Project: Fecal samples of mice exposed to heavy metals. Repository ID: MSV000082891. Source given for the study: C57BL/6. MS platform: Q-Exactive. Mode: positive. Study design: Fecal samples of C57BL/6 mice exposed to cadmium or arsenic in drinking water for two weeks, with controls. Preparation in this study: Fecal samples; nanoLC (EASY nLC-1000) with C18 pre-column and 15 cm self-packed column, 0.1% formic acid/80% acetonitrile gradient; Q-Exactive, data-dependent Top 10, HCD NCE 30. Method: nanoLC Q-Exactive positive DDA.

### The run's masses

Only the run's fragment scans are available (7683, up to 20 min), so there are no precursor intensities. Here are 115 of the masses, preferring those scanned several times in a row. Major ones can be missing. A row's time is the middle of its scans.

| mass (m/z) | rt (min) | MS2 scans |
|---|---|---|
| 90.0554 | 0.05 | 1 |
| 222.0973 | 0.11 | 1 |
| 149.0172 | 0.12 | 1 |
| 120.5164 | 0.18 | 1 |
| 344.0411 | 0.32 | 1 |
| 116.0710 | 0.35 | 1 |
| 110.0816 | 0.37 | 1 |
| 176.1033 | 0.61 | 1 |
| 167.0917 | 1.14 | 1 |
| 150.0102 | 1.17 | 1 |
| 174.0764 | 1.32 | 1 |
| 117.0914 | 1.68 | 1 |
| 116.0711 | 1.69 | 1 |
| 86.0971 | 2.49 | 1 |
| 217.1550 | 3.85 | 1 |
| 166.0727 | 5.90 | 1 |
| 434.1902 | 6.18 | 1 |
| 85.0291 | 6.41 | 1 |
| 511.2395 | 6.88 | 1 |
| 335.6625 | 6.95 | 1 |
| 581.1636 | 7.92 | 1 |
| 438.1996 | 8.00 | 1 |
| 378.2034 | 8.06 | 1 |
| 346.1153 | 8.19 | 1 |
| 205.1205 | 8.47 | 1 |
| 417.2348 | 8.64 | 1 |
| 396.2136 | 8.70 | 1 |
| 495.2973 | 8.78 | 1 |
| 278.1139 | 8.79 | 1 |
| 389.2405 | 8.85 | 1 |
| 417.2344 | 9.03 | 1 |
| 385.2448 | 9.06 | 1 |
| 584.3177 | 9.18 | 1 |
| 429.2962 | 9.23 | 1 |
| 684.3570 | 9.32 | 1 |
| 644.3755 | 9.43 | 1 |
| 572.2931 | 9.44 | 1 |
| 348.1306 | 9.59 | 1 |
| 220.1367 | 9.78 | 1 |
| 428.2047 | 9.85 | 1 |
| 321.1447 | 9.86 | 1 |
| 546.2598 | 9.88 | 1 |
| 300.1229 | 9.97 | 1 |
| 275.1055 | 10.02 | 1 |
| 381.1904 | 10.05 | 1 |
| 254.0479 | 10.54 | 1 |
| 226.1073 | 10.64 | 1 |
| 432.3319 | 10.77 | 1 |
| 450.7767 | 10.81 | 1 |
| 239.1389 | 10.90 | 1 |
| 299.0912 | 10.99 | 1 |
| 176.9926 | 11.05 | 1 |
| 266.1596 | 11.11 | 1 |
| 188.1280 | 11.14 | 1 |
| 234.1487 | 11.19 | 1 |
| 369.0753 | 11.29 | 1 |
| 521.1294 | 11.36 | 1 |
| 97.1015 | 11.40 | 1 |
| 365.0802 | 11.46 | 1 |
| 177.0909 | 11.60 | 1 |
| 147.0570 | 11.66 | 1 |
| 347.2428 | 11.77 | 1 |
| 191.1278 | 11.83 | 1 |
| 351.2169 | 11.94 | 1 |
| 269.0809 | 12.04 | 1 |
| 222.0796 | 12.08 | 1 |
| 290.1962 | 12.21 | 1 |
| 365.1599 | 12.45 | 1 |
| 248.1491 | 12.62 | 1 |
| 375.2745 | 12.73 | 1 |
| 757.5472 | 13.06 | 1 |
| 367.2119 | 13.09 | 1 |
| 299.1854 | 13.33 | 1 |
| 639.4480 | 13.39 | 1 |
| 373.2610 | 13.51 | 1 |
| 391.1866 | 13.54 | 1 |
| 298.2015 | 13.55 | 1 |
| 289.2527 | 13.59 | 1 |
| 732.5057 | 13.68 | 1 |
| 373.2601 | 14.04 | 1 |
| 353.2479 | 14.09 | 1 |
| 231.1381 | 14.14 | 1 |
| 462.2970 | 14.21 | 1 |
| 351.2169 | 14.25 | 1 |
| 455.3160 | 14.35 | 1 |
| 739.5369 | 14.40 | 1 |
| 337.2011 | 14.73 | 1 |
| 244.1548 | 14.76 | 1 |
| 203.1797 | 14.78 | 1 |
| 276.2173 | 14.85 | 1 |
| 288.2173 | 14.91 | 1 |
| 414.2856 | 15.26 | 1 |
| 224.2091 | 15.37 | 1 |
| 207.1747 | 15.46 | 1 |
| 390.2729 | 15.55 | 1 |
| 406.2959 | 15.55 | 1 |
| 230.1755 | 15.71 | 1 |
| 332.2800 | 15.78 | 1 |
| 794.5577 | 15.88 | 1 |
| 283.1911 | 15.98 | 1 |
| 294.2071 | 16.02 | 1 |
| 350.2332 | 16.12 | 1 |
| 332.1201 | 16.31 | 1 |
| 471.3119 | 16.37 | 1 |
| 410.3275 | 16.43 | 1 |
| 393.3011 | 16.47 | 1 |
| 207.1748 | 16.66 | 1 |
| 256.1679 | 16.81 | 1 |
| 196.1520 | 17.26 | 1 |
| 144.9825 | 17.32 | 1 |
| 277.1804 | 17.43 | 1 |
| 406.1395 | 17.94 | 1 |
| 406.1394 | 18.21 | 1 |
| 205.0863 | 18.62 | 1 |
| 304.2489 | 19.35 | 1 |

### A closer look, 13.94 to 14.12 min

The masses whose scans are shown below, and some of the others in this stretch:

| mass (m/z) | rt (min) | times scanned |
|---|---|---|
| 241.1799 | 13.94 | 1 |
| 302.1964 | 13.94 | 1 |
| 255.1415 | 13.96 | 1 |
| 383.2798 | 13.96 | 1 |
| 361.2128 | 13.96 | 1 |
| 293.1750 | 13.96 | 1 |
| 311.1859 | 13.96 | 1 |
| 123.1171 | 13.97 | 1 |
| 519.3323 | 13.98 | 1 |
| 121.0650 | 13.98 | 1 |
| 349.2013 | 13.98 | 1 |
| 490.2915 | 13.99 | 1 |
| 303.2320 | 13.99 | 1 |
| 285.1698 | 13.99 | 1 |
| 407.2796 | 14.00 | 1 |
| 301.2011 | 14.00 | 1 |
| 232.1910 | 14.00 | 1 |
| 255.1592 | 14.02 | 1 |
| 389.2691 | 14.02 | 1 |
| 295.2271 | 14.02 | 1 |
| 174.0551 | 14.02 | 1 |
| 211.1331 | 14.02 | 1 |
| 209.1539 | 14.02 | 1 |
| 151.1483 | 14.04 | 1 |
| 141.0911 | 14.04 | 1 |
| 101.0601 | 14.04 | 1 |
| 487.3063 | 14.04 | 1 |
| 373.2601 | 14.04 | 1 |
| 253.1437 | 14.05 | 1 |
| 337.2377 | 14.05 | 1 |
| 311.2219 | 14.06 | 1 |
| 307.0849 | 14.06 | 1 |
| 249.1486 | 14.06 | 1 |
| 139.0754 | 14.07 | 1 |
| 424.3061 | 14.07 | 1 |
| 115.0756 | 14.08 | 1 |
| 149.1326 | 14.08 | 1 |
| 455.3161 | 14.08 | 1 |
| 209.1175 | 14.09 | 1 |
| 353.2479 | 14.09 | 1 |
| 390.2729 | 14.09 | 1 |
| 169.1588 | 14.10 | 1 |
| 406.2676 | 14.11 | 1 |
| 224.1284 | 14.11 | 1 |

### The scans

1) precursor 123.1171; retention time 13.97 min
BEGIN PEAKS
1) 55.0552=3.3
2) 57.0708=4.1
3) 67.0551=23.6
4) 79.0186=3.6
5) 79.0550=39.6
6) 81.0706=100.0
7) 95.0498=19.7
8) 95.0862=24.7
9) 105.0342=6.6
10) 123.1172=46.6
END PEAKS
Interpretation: The ion is C9H15+. (p = 1.00).
Peaks: 123.1172 C9H15+ (precursor); 95.0862 C7H11+ (C2H4 lost); 81.0706 C6H9+ (C3H6 lost); 79.0550 C6H7+ (C3H8 lost); 67.0551 C5H7+ (C4H8 lost); 57.0708 C4H9+ (C5H6 lost)

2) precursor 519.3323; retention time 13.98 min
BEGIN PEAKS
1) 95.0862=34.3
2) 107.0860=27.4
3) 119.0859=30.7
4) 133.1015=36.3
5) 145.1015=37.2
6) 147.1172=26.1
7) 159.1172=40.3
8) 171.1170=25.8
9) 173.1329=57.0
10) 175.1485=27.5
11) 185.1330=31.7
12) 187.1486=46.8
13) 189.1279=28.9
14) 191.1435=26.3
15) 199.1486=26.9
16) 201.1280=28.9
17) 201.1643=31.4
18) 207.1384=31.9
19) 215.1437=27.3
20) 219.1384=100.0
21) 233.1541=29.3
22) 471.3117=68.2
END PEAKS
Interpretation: Likely formula C30H46O7 ([M+H]+, ion C30H47O7+). (p = 0.94).
Peaks: 471.3117 C29H43O5+ (CH4O2 lost); 233.1541 C15H21O2+; 219.1384 C14H19O2+; 215.1437 C15H19O+; 207.1384 C13H19O2+; 201.1643 C15H21+; 201.1280 C14H17O+; 199.1486 C15H19+; 191.1435 C13H19O+; 189.1279 C13H17O+; 187.1486 C14H19+; 185.1330 C14H17+; 175.1485 C13H19+; 173.1329 C13H17+; 171.1170 C13H15+; 159.1172 C12H15+; 147.1172 C11H15+; 145.1015 C11H13+; 133.1015 C10H13+; 119.0859 C9H11+; 107.0860 C8H11+; 95.0862 C7H11+

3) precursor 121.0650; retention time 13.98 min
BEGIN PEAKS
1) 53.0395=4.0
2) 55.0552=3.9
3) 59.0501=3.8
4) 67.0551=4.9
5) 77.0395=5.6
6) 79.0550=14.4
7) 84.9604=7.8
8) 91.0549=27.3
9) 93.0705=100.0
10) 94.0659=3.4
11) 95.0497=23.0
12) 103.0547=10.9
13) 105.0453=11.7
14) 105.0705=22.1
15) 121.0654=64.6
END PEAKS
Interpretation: The ion is C8H9O+. (p = 1.00).
Peaks: 121.0654 C8H9O+ (precursor); 103.0547 C8H7+ (H2O lost); 95.0497 C6H7O+ (C2H2 lost); 93.0705 C7H9+ (CO lost); 91.0549 C7H7+ (CH2O lost); 79.0550 C6H7+ (C2H2O lost); 77.0395 C6H5+ (C2H4O lost); 67.0551 C5H7+ (C3H2O lost)

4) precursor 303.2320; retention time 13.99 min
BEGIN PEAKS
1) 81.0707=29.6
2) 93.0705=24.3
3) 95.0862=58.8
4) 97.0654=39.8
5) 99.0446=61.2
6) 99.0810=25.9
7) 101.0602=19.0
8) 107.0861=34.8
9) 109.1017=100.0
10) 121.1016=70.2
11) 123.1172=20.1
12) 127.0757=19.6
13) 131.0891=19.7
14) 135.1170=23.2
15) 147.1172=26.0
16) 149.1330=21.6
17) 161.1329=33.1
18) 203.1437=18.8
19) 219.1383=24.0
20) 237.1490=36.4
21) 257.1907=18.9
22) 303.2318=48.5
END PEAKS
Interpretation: The ion is C20H31O2+. (p = 1.00).
Peaks: 303.2318 C20H31O2+ (precursor); 257.1907 C18H25O+ (C2H6O lost); 219.1383 C14H19O2+ (C6H12 lost); 203.1437 C14H19O+ (C6H12O lost); 161.1329 C12H17+ (C8H14O2 lost); 149.1330 C11H17+ (C9H14O2 lost); 147.1172 C11H15+ (C9H16O2 lost); 135.1170 C10H15+ (C10H16O2 lost); 127.0757 C7H11O2+ (C13H20 lost); 123.1172 C9H15+ (C11H16O2 lost); 121.1016 C9H13+ (C11H18O2 lost); 109.1017 C8H13+ (C12H18O2 lost); 107.0861 C8H11+ (C12H20O2 lost); 101.0602 C5H9O2+; 99.0810 C6H11O+; 99.0446 C5H7O2+; 97.0654 C6H9O+; 95.0862 C7H11+; 93.0705 C7H9+; 81.0707 C6H9+

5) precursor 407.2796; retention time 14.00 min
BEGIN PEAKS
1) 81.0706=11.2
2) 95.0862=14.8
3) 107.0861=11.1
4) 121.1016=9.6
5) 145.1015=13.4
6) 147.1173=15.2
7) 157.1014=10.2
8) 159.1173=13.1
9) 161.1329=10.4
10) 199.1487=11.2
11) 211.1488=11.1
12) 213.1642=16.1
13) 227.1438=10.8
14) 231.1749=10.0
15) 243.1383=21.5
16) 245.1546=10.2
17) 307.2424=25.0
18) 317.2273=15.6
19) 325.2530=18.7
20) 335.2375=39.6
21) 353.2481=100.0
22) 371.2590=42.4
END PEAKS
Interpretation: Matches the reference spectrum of 3-alpha-7-beta-12-keto. Formula C24H38O5, ion [M+H]+, structure CC(CCC(=O)O)C1CCC2C3C(O)CC4CC(O)CCC4(C)C3CC(=O)C12C.
Peaks: 371.2590 C24H35O3+ (2 H2O lost); 353.2481 C24H33O2+ (3 H2O lost); 335.2375 C24H31O+; 325.2530 C23H33O+; 317.2273 C24H29+; 307.2424 C23H31+; 245.1546 C16H21O2+ (C8H18O3 lost); 231.1749 C16H23O+ (C8H16O4 lost); 213.1642 C16H21+ (C8H18O5 lost); 211.1488 C16H19+; 199.1487 C15H19+; 161.1329 C12H17+; 159.1173 C12H15+; 157.1014 C12H13+; 147.1173 C11H15+; 145.1015 C11H13+; 121.1016 C9H13+; 107.0861 C8H11+; 95.0862 C7H11+; 81.0706 C6H9+

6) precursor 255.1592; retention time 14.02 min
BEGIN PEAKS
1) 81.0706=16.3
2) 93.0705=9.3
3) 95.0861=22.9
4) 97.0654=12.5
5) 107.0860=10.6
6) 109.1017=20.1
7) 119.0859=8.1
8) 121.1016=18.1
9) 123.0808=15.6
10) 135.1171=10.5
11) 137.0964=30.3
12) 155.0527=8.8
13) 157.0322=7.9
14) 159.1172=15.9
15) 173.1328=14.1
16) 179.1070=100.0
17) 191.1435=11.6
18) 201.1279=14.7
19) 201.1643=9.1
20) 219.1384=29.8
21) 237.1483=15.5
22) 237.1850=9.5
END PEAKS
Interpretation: The ion is C14H23O4+. (p = 1.00).
Peaks: 237.1483 C14H21O3+ (H2O lost); 219.1384 C14H19O2+ (2 H2O lost); 201.1279 C14H17O+ (3 H2O lost); 191.1435 C13H19O+ (CH2O2 + H2O lost); 179.1070 C11H15O2+ (C3H8O2 lost); 173.1328 C13H17+; 159.1172 C12H15+; 137.0964 C9H13O+ (C5H10O3 lost); 135.1171 C10H15+ (C4H8O4 lost); 123.0808 C8H11O+ (C6H12O3 lost); 121.1016 C9H13+ (C5H10O4 lost); 119.0859 C9H11+ (C5H12O4 lost); 109.1017 C8H13+ (C6H10O4 lost); 107.0860 C8H11+ (C6H12O4 lost); 97.0654 C6H9O+ (C8H14O3 lost); 95.0861 C7H11+ (C7H12O4 lost); 93.0705 C7H9+ (C7H14O4 lost); 81.0706 C6H9+ (C8H14O4 lost)

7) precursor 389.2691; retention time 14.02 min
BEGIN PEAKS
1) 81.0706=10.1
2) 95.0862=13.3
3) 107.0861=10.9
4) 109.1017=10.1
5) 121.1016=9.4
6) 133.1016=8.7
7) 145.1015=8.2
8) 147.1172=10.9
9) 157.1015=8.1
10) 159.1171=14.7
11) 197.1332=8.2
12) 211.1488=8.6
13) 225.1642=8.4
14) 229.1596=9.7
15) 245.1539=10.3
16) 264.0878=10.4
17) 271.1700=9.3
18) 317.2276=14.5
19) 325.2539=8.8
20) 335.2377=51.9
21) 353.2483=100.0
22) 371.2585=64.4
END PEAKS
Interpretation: The ion is C24H37O4+. (p = 1.00). Likely class: Steroids and steroid derivatives.
Peaks: 371.2585 C24H35O3+ (H2O lost); 353.2483 C24H33O2+ (2 H2O lost); 335.2377 C24H31O+ (3 H2O lost); 325.2539 C23H33O+ (CH2O2 + H2O lost); 317.2276 C24H29+; 271.1700 C18H23O2+ (C6H14O2 lost); 245.1539 C16H21O2+ (C8H16O2 lost); 229.1596 C16H21O+ (C8H16O3 lost); 225.1642 C17H21+ (C7H16O4 lost); 211.1488 C16H19+ (C8H18O4 lost); 197.1332 C15H17+ (C9H20O4 lost); 159.1171 C12H15+; 157.1015 C12H13+; 147.1172 C11H15+; 145.1015 C11H13+; 133.1016 C10H13+; 121.1016 C9H13+; 109.1017 C8H13+; 107.0861 C8H11+; 95.0862 C7H11+; 81.0706 C6H9+

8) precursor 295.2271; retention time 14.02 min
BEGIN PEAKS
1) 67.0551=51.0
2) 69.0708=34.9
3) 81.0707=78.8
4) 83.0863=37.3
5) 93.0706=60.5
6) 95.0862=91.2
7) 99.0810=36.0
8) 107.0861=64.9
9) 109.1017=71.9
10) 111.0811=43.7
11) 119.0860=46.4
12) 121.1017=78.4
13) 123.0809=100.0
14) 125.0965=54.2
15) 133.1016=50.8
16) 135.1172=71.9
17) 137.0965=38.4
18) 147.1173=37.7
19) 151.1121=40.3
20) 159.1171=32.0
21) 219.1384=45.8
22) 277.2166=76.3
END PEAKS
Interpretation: The ion is C18H31O3+. (p = 1.00).
Peaks: 277.2166 C18H29O2+ (H2O lost); 159.1171 C12H15+; 151.1121 C10H15O+ (C8H16O2 lost); 147.1173 C11H15+ (C7H16O3 lost); 137.0965 C9H13O+ (C9H18O2 lost); 135.1172 C10H15+ (C8H16O3 lost); 133.1016 C10H13+ (C8H18O3 lost); 125.0965 C8H13O+ (C10H18O2 lost); 123.0809 C8H11O+ (C10H20O2 lost); 121.1017 C9H13+ (C9H18O3 lost); 119.0860 C9H11+ (C9H20O3 lost); 111.0811 C7H11O+ (C11H20O2 lost); 109.1017 C8H13+ (C10H18O3 lost); 107.0861 C8H11+ (C10H20O3 lost); 99.0810 C6H11O+ (C12H20O2 lost); 95.0862 C7H11+; 93.0706 C7H9+; 83.0863 C6H11+; 81.0707 C6H9+; 69.0708 C5H9+; 67.0551 C5H7+

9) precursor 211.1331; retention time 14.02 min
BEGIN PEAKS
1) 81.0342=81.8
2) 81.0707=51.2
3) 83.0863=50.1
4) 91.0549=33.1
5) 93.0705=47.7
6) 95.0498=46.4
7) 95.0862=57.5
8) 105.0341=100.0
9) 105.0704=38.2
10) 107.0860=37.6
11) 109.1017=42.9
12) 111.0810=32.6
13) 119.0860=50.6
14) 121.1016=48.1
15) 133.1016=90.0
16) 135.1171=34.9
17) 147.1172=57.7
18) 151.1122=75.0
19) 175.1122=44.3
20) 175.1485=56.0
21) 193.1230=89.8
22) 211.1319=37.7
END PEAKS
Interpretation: Likely formula C12H18O3 ([M+H]+, ion C12H19O3+). (p = 0.86).
Peaks: 211.1319 C12H19O3+ (precursor); 193.1230 C12H17O2+ (H2O lost); 175.1122 C12H15O+ (2 H2O lost); 151.1122 C10H15O+ (C2H4O2 lost); 147.1172 C11H15+ (CH2O2 + H2O lost); 135.1171 C10H15+ (C2H4O3 lost); 133.1016 C10H13+ (C2H6O3 lost); 121.1016 C9H13+ (C3H6O3 lost); 119.0860 C9H11+ (C3H8O3 lost); 111.0810 C7H11O+ (C5H8O2 lost); 109.1017 C8H13+ (C4H6O3 lost); 107.0860 C8H11+ (C4H8O3 lost); 105.0704 C8H9+ (C4H10O3 lost); 105.0341 C7H5O+; 95.0862 C7H11+ (C5H8O3 lost); 95.0498 C6H7O+ (C6H12O2 lost); 93.0705 C7H9+ (C5H10O3 lost); 91.0549 C7H7+ (C5H12O3 lost); 83.0863 C6H11+ (C6H8O3 lost); 81.0707 C6H9+ (C6H10O3 lost); 81.0342 C5H5O+ (C7H14O2 lost)
Chance of each structure for C12H18O3 [M+H]+: 2-furan-octanoic acid, O=C(O)CCCCCCCc1ccco1 11%; none of these 89%

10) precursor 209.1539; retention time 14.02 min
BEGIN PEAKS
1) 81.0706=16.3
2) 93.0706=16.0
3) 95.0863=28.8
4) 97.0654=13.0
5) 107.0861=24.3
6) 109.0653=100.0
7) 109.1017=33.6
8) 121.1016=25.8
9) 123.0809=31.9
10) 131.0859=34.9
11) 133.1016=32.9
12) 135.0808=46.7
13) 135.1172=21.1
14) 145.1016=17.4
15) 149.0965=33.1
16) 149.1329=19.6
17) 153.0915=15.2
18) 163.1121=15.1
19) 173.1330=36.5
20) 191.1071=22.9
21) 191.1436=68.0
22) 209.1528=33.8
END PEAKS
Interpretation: The ion is C13H21O2+. (p = 1.00).
Peaks: 209.1528 C13H21O2+ (precursor); 191.1436 C13H19O+ (H2O lost); 173.1330 C13H17+ (2 H2O lost); 163.1121 C11H15O+ (C2H6O lost); 153.0915 C9H13O2+ (C4H8 lost); 149.1329 C11H17+ (C2H4O2 lost); 149.0965 C10H13O+ (C3H8O lost); 145.1016 C11H13+; 135.1172 C10H15+ (C3H6O2 lost); 135.0808 C9H11O+ (C4H10O lost); 133.1016 C10H13+ (C3H8O2 lost); 131.0859 C10H11+; 123.0809 C8H11O+ (C5H10O lost); 121.1016 C9H13+ (C4H8O2 lost); 109.1017 C8H13+ (C5H8O2 lost); 109.0653 C7H9O+ (C6H12O lost); 107.0861 C8H11+ (C5H10O2 lost); 97.0654 C6H9O+ (C7H12O lost); 95.0863 C7H11+ (C6H10O2 lost); 93.0706 C7H9+ (C6H12O2 lost); 81.0706 C6H9+ (C7H12O2 lost)

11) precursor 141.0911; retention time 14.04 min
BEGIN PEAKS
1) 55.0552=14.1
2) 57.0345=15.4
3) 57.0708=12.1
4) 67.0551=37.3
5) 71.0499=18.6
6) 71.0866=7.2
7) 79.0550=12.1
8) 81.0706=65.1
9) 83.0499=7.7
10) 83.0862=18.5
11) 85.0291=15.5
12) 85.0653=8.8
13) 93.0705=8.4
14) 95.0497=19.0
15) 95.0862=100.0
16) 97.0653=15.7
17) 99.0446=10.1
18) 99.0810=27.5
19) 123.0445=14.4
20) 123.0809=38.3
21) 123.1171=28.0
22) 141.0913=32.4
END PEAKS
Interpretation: Likely formula C8H12O2 ([M+H]+, ion C8H13O2+). (p = 0.82).
Peaks: 141.0913 C8H13O2+ (precursor); 123.0809 C8H11O+ (H2O lost); 99.0810 C6H11O+ (C2H2O lost); 99.0446 C5H7O2+ (C3H6 lost); 97.0653 C6H9O+ (C2H4O lost); 95.0862 C7H11+ (CH2O2 lost); 95.0497 C6H7O+ (C2H6O lost); 93.0705 C7H9+ (CH4O2 lost); 85.0653 C5H9O+ (C3H4O lost); 85.0291 C4H5O2+ (C4H8 lost); 83.0862 C6H11+ (C2H2O2 lost); 83.0499 C5H7O+ (C3H6O lost); 81.0706 C6H9+ (C2H4O2 lost); 79.0550 C6H7+ (C2H6O2 lost); 71.0866 C5H11+ (C3H2O2 lost); 71.0499 C4H7O+ (C4H6O lost); 67.0551 C5H7+ (C3H6O2 lost); 57.0708 C4H9+ (C4H4O2 lost); 57.0345 C3H5O+ (C5H8O lost); 55.0552 C4H7+ (C4H6O2 lost)

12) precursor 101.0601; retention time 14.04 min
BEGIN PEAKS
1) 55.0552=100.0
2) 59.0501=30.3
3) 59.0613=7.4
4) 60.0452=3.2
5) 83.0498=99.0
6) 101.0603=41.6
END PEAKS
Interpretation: The ion is C5H9O2+. (p = 1.00). Likely class: Lactones.
Peaks: 101.0603 C5H9O2+ (precursor); 83.0498 C5H7O+ (H2O lost); 59.0501 C3H7O+ (C2H2O lost); 55.0552 C4H7+ (CH2O2 lost)

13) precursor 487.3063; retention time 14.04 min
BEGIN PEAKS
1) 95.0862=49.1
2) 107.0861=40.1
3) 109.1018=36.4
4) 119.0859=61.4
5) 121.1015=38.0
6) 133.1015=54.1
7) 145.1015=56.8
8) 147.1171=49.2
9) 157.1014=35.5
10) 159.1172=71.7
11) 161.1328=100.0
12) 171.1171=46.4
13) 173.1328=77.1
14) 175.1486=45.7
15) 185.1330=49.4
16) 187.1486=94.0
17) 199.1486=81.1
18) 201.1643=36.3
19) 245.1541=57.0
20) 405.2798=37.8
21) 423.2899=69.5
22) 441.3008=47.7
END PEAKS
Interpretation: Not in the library, but it fragments like ilexgeninA (CC1CCC2(C(=O)O)CCC3(C)C(=CCC4C5(C)CCC(O)C(C)(C(=O)O)C5CCC43C)C2C1(C)O) offset by -16.0313 = -CH4. So [M+H]+ of C29H42O6. The scaffold is a hypothesis.
Peaks: 423.2899 C28H39O3+ (CH2O2 + H2O lost); 405.2798 C28H37O2+; 201.1643 C15H21+; 199.1486 C15H19+; 187.1486 C14H19+; 185.1330 C14H17+; 175.1486 C13H19+; 173.1328 C13H17+; 171.1171 C13H15+; 161.1328 C12H17+; 159.1172 C12H15+; 157.1014 C12H13+; 147.1171 C11H15+; 145.1015 C11H13+; 133.1015 C10H13+; 121.1015 C9H13+; 119.0859 C9H11+; 109.1018 C8H13+; 107.0861 C8H11+; 95.0862 C7H11+

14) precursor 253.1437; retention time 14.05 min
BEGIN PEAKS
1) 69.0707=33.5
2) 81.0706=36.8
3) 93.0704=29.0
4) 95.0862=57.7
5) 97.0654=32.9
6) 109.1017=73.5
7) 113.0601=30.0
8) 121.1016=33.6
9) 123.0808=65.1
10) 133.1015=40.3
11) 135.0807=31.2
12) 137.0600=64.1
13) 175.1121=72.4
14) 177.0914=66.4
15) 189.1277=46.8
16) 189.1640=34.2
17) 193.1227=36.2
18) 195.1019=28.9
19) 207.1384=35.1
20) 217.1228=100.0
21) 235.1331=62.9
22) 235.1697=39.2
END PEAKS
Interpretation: The ion is C14H21O4+. (p = 1.00).
Peaks: 235.1331 C14H19O3+ (H2O lost); 217.1228 C14H17O2+ (2 H2O lost); 207.1384 C13H19O2+ (CH2O2 lost); 195.1019 C11H15O3+ (C3H6O lost); 193.1227 C12H17O2+ (C2H4O2 lost); 189.1277 C13H17O+ (CH2O2 + H2O lost); 177.0914 C11H13O2+ (C3H8O2 lost); 175.1121 C12H15O+ (C2H6O3 lost); 137.0600 C8H9O2+ (C6H12O2 lost); 135.0807 C9H11O+ (C5H10O3 lost); 133.1015 C10H13+ (C4H8O4 lost); 123.0808 C8H11O+ (C6H10O3 lost); 121.1016 C9H13+ (C5H8O4 lost); 113.0601 C6H9O2+ (C8H12O2 lost); 109.1017 C8H13+ (C6H8O4 lost); 97.0654 C6H9O+ (C8H12O3 lost); 95.0862 C7H11+ (C7H10O4 lost); 93.0704 C7H9+ (C7H12O4 lost); 81.0706 C6H9+ (C8H12O4 lost); 69.0707 C5H9+ (C9H12O4 lost)

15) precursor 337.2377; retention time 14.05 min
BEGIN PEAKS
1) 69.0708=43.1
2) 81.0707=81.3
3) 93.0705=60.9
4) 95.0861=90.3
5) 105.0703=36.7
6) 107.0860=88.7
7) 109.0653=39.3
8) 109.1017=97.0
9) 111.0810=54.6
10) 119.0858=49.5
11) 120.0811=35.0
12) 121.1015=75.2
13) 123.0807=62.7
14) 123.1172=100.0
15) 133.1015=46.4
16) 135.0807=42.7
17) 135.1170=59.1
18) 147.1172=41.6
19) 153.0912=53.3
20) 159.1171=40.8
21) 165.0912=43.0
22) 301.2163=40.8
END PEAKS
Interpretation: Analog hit: FA 18:2;O3 | [M+H-2H2O]+ | delta +44.0262 | +C2H4O. That gives C20H33O4+. Treat the relationship as a lead only.
Peaks: 301.2163 C20H29O2+ (2 H2O lost); 165.0912 C10H13O2+ (C10H20O2 lost); 159.1171 C12H15+ (C8H18O4 lost); 153.0912 C9H13O2+ (C11H20O2 lost); 147.1172 C11H15+ (C9H18O4 lost); 135.1170 C10H15+; 135.0807 C9H11O+; 133.1015 C10H13+; 123.1172 C9H15+; 123.0807 C8H11O+; 121.1015 C9H13+; 119.0858 C9H11+; 111.0810 C7H11O+; 109.1017 C8H13+; 109.0653 C7H9O+; 107.0860 C8H11+; 105.0703 C8H9+; 95.0861 C7H11+; 93.0705 C7H9+; 81.0707 C6H9+; 69.0708 C5H9+

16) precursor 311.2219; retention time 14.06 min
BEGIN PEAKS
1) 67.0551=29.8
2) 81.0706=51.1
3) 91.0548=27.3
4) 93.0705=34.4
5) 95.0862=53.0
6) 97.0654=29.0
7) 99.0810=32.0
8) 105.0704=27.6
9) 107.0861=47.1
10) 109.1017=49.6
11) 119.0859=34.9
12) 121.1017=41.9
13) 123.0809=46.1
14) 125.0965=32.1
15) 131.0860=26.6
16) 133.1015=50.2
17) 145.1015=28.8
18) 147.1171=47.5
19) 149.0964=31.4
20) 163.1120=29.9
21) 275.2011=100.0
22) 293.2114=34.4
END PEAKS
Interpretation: The ion is C18H31O4+. (p = 1.00). Likely class: Fatty Acyls.
Peaks: 293.2114 C18H29O3+ (H2O lost); 275.2011 C18H27O2+ (2 H2O lost); 163.1120 C11H15O+ (C7H16O3 lost); 149.0964 C10H13O+ (C8H18O3 lost); 147.1171 C11H15+ (C7H16O4 lost); 145.1015 C11H13+; 133.1015 C10H13+ (C8H18O4 lost); 131.0860 C10H11+; 125.0965 C8H13O+ (C10H18O3 lost); 123.0809 C8H11O+ (C10H20O3 lost); 121.1017 C9H13+ (C9H18O4 lost); 119.0859 C9H11+ (C9H20O4 lost); 109.1017 C8H13+; 107.0861 C8H11+; 105.0704 C8H9+; 99.0810 C6H11O+; 97.0654 C6H9O+; 95.0862 C7H11+; 93.0705 C7H9+; 91.0548 C7H7+; 81.0706 C6H9+; 67.0551 C5H7+

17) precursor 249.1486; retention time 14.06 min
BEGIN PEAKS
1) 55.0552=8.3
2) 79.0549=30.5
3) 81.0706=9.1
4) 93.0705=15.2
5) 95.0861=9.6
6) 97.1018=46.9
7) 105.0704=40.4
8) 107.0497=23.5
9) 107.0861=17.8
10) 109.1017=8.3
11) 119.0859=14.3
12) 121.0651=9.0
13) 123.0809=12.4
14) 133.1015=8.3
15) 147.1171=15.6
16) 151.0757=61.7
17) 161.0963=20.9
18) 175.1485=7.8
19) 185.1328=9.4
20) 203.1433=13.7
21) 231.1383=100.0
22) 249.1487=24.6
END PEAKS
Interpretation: The ion is C15H21O3+. (p = 1.00).
Peaks: 249.1487 C15H21O3+ (precursor); 231.1383 C15H19O2+ (H2O lost); 203.1433 C14H19O+ (CH2O2 lost); 185.1328 C14H17+ (CH2O2 + H2O lost); 175.1485 C13H19+ (C2H2O3 lost); 161.0963 C11H13O+ (C4H8O2 lost); 151.0757 C9H11O2+ (C6H10O lost); 147.1171 C11H15+ (C4H6O3 lost); 133.1015 C10H13+ (C5H8O3 lost); 123.0809 C8H11O+ (C7H10O2 lost); 121.0651 C8H9O+ (C7H12O2 lost); 119.0859 C9H11+ (C6H10O3 lost); 109.1017 C8H13+ (C7H8O3 lost); 107.0861 C8H11+ (C7H10O3 lost); 107.0497 C7H7O+ (C8H14O2 lost); 105.0704 C8H9+ (C7H12O3 lost); 97.1018 C7H13+ (C8H8O3 lost); 95.0861 C7H11+ (C8H10O3 lost); 93.0705 C7H9+ (C8H12O3 lost); 81.0706 C6H9+ (C9H12O3 lost); 79.0549 C6H7+ (C9H14O3 lost); 55.0552 C4H7+ (C11H14O3 lost)

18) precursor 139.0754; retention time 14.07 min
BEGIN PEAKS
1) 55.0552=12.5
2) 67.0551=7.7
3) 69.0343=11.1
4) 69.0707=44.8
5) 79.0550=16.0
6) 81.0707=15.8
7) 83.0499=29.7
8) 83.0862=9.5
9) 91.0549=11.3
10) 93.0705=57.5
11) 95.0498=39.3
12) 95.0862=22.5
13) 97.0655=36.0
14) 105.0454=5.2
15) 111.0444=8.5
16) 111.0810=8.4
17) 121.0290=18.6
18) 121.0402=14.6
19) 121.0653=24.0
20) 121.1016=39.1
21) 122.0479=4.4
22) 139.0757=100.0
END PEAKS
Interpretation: The ion is C8H11O2+. (p = 1.00).
Peaks: 139.0757 C8H11O2+ (precursor); 121.0653 C8H9O+ (H2O lost); 111.0810 C7H11O+ (CO lost); 111.0444 C6H7O2+ (C2H4 lost); 97.0655 C6H9O+ (C2H2O lost); 95.0862 C7H11+ (CO2 lost); 95.0498 C6H7O+ (C2H4O lost); 93.0705 C7H9+ (CH2O2 lost); 91.0549 C7H7+ (CH4O2 lost); 83.0862 C6H11+ (C2O2 lost); 83.0499 C5H7O+ (C3H4O lost); 81.0707 C6H9+ (C2H2O2 lost); 79.0550 C6H7+ (C2H4O2 lost); 69.0707 C5H9+ (C3H2O2 lost); 69.0343 C4H5O+ (C4H6O lost); 67.0551 C5H7+ (C3H4O2 lost); 55.0552 C4H7+ (C4H4O2 lost)

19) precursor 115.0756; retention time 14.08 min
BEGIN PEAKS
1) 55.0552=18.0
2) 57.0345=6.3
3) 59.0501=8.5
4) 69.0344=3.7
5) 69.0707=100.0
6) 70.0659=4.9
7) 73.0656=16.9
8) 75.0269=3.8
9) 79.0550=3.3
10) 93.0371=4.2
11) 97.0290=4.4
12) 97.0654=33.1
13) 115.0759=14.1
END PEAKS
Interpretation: Likely formula C6H10O2 ([M+H]+, ion C6H11O2+). (p = 0.99). Likely class: Lactones.
Peaks: 115.0759 C6H11O2+ (precursor); 97.0654 C6H9O+ (H2O lost); 73.0656 C4H9O+ (C2H2O lost); 69.0707 C5H9+ (CH2O2 lost); 59.0501 C3H7O+ (C3H4O lost); 57.0345 C3H5O+ (C3H6O lost); 55.0552 C4H7+ (C2H4O2 lost)

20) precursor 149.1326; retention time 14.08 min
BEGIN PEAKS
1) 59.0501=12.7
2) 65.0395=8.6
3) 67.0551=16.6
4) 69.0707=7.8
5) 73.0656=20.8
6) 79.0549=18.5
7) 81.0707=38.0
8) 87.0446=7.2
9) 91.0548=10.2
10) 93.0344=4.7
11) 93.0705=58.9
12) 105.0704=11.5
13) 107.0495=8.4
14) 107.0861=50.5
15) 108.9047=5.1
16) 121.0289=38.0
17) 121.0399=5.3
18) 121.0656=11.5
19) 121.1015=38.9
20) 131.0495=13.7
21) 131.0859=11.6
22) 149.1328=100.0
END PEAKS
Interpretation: The ion is C11H17+. (p = 1.00).
Peaks: 149.1328 C11H17+ (precursor); 121.1015 C9H13+ (C2H4 lost); 107.0861 C8H11+ (C3H6 lost); 105.0704 C8H9+ (C3H8 lost); 93.0705 C7H9+ (C4H8 lost); 91.0548 C7H7+ (C4H10 lost); 81.0707 C6H9+ (C5H8 lost); 79.0549 C6H7+ (C5H10 lost); 69.0707 C5H9+ (C6H8 lost); 67.0551 C5H7+ (C6H10 lost); 65.0395 C5H5+ (C6H12 lost)

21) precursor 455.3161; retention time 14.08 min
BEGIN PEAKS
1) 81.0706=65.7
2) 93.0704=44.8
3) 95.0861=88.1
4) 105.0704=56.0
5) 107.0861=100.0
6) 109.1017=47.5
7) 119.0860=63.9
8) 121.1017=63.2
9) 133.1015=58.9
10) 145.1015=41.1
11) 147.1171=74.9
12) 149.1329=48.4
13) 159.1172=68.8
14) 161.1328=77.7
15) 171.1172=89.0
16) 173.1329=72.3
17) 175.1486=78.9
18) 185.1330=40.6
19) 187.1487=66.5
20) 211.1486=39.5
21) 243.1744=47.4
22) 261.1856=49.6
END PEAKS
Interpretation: Level 3: related to the [M+H-H2O]+ ion of enoxolone, CC1(C(=O)O)CCC2(C)CCC3(C)C(=CC(=O)C4C5(C)CCC(O)C(C)(C)C5CCC43C)C2C1, with +O -CH2 (+1.9793 Da). That gives C29H43O4+. The formula is firmer than the structure.
Peaks: 187.1487 C14H19+; 185.1330 C14H17+; 175.1486 C13H19+; 173.1329 C13H17+; 171.1172 C13H15+; 161.1328 C12H17+; 159.1172 C12H15+; 149.1329 C11H17+; 147.1171 C11H15+; 145.1015 C11H13+; 133.1015 C10H13+; 121.1017 C9H13+; 119.0860 C9H11+; 109.1017 C8H13+; 107.0861 C8H11+; 105.0704 C8H9+; 95.0861 C7H11+; 93.0704 C7H9+; 81.0706 C6H9+

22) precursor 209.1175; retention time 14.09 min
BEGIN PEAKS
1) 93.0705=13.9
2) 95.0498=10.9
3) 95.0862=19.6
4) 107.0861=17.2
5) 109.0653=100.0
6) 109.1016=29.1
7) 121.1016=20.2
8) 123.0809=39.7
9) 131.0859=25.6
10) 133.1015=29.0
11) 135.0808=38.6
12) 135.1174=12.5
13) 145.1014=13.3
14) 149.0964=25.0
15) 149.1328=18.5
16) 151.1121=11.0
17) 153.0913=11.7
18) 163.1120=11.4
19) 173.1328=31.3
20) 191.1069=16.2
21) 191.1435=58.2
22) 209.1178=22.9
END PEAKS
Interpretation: The ion is C12H17O3+. (p = 0.99).
Peaks: 209.1178 C12H17O3+ (precursor); 191.1069 C12H15O2+ (H2O lost); 163.1120 C11H15O+ (CH2O2 lost); 153.0913 C9H13O2+ (C3H4O lost); 151.1121 C10H15O+ (C2H2O2 lost); 149.0964 C10H13O+ (C2H4O2 lost); 145.1014 C11H13+ (CH2O2 + H2O lost); 135.1174 C10H15+ (C2H2O3 lost); 135.0808 C9H11O+ (C3H6O2 lost); 133.1015 C10H13+ (C2H4O3 lost); 131.0859 C10H11+ (C2H6O3 lost); 123.0809 C8H11O+ (C4H6O2 lost); 121.1016 C9H13+ (C3H4O3 lost); 109.1016 C8H13+ (C4H4O3 lost); 109.0653 C7H9O+ (C5H8O2 lost); 107.0861 C8H11+ (C4H6O3 lost); 95.0862 C7H11+ (C5H6O3 lost); 95.0498 C6H7O+ (C6H10O2 lost); 93.0705 C7H9+ (C5H8O3 lost)

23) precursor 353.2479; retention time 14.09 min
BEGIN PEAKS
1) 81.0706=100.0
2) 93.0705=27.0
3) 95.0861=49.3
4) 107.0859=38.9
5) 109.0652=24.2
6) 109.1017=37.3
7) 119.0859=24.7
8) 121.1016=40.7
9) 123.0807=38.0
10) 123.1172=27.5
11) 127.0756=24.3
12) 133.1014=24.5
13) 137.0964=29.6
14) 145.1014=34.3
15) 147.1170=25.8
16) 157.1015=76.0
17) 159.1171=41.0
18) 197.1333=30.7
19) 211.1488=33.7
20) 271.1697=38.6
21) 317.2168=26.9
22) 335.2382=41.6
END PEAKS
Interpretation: Tentative composition C24H33O2+. Possibly formed in the source. (p = 0.78).
Peaks: 335.2382 C24H31O+ (H2O lost); 271.1697 C18H23O2+ (C6H10 lost); 211.1488 C16H19+ (C8H14O2 lost); 197.1333 C15H17+ (C9H16O2 lost); 159.1171 C12H15+ (C12H18O2 lost); 157.1015 C12H13+ (C12H20O2 lost); 147.1170 C11H15+; 145.1014 C11H13+; 137.0964 C9H13O+; 133.1014 C10H13+; 127.0756 C7H11O2+; 123.1172 C9H15+; 123.0807 C8H11O+; 121.1016 C9H13+; 119.0859 C9H11+; 109.1017 C8H13+; 109.0652 C7H9O+; 107.0859 C8H11+; 95.0861 C7H11+; 93.0705 C7H9+; 81.0706 C6H9+

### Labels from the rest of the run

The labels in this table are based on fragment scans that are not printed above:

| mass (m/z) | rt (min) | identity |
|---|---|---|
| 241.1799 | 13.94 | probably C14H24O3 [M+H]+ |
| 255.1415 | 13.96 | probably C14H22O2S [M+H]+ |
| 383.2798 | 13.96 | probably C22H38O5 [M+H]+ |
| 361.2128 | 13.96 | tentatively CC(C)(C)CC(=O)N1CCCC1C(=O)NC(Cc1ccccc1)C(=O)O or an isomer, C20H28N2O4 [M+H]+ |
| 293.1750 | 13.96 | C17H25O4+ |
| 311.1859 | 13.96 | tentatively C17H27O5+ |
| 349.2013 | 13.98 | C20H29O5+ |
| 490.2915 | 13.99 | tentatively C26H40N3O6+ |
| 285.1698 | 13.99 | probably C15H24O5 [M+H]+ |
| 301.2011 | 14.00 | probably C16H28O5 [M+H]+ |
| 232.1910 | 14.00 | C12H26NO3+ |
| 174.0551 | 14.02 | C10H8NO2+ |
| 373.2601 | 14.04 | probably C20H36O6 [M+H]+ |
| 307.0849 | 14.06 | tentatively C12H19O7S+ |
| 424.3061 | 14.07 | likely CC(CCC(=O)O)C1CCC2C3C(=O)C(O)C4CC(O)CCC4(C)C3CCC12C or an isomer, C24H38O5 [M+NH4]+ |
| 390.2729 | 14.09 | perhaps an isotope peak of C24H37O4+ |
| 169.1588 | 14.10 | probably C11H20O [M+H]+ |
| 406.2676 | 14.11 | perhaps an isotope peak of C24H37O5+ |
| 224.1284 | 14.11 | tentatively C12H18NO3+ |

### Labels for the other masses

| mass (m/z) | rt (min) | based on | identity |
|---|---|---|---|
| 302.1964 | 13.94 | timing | probably [M+NH4]+ of the molecule that gives 285.1698 (C15H24O5) |
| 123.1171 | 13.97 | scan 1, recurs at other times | C9H15+ (perhaps background, or a peak's tail) |
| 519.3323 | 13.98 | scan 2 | probably C30H46O7 [M+H]+ |
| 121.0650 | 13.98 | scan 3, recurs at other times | C8H9O+ (perhaps background, or a peak's tail) |
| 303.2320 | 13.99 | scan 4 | C20H31O2+ |
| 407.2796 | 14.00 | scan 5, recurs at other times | putatively 3-alpha-7-beta-12-keto, C24H38O5 [M+H]+ (perhaps background, or a peak's tail) |
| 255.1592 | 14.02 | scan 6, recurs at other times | C14H23O4+ (perhaps background, or a peak's tail) |
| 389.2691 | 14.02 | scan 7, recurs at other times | C24H37O4+ (perhaps background, or a peak's tail) |
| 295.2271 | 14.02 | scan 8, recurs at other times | C18H31O3+ (perhaps background, or a peak's tail) |
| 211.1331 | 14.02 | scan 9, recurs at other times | probably C12H18O3 [M+H]+ (perhaps background, or a peak's tail) |
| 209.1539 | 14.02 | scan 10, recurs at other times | C13H21O2+ (perhaps background, or a peak's tail) |
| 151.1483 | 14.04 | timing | probably [M+H-H2O]+ of the molecule that gives 169.1588 (C11H20O) |
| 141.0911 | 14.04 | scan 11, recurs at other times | probably C8H12O2 [M+H]+ (perhaps background, or a peak's tail) |
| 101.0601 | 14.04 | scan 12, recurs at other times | C5H9O2+ (perhaps background, or a peak's tail) |
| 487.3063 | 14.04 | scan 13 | probably C29H42O6 [M+H]+ |
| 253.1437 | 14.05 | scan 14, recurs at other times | C14H21O4+ (perhaps background, or a peak's tail) |
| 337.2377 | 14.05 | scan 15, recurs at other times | C20H33O4+ (perhaps background, or a peak's tail) |
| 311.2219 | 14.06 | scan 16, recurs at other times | C18H31O4+ (perhaps background, or a peak's tail) |
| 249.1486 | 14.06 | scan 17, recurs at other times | C15H21O3+ (perhaps background, or a peak's tail) |
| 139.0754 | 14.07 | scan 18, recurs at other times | C8H11O2+ (perhaps background, or a peak's tail) |
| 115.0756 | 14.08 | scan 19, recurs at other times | probably C6H10O2 [M+H]+ (perhaps background, or a peak's tail) |
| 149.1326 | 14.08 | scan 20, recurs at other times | C11H17+ (perhaps background, or a peak's tail) |
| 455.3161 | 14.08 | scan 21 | C29H43O4+ |
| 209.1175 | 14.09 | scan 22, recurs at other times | C12H17O3+ (perhaps background, or a peak's tail) |
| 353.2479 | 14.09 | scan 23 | tentatively C24H33O2+ |

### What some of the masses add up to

- At 13.99 min, 2 masses probably come from one molecule, C15H24O5: 285.1698 [M+H]+ and 302.1964 [M+NH4]+.
- At 14.10 min, 2 masses probably come from one molecule, C11H20O: 169.1588 [M+H]+ and 151.1483 [M+H-H2O]+.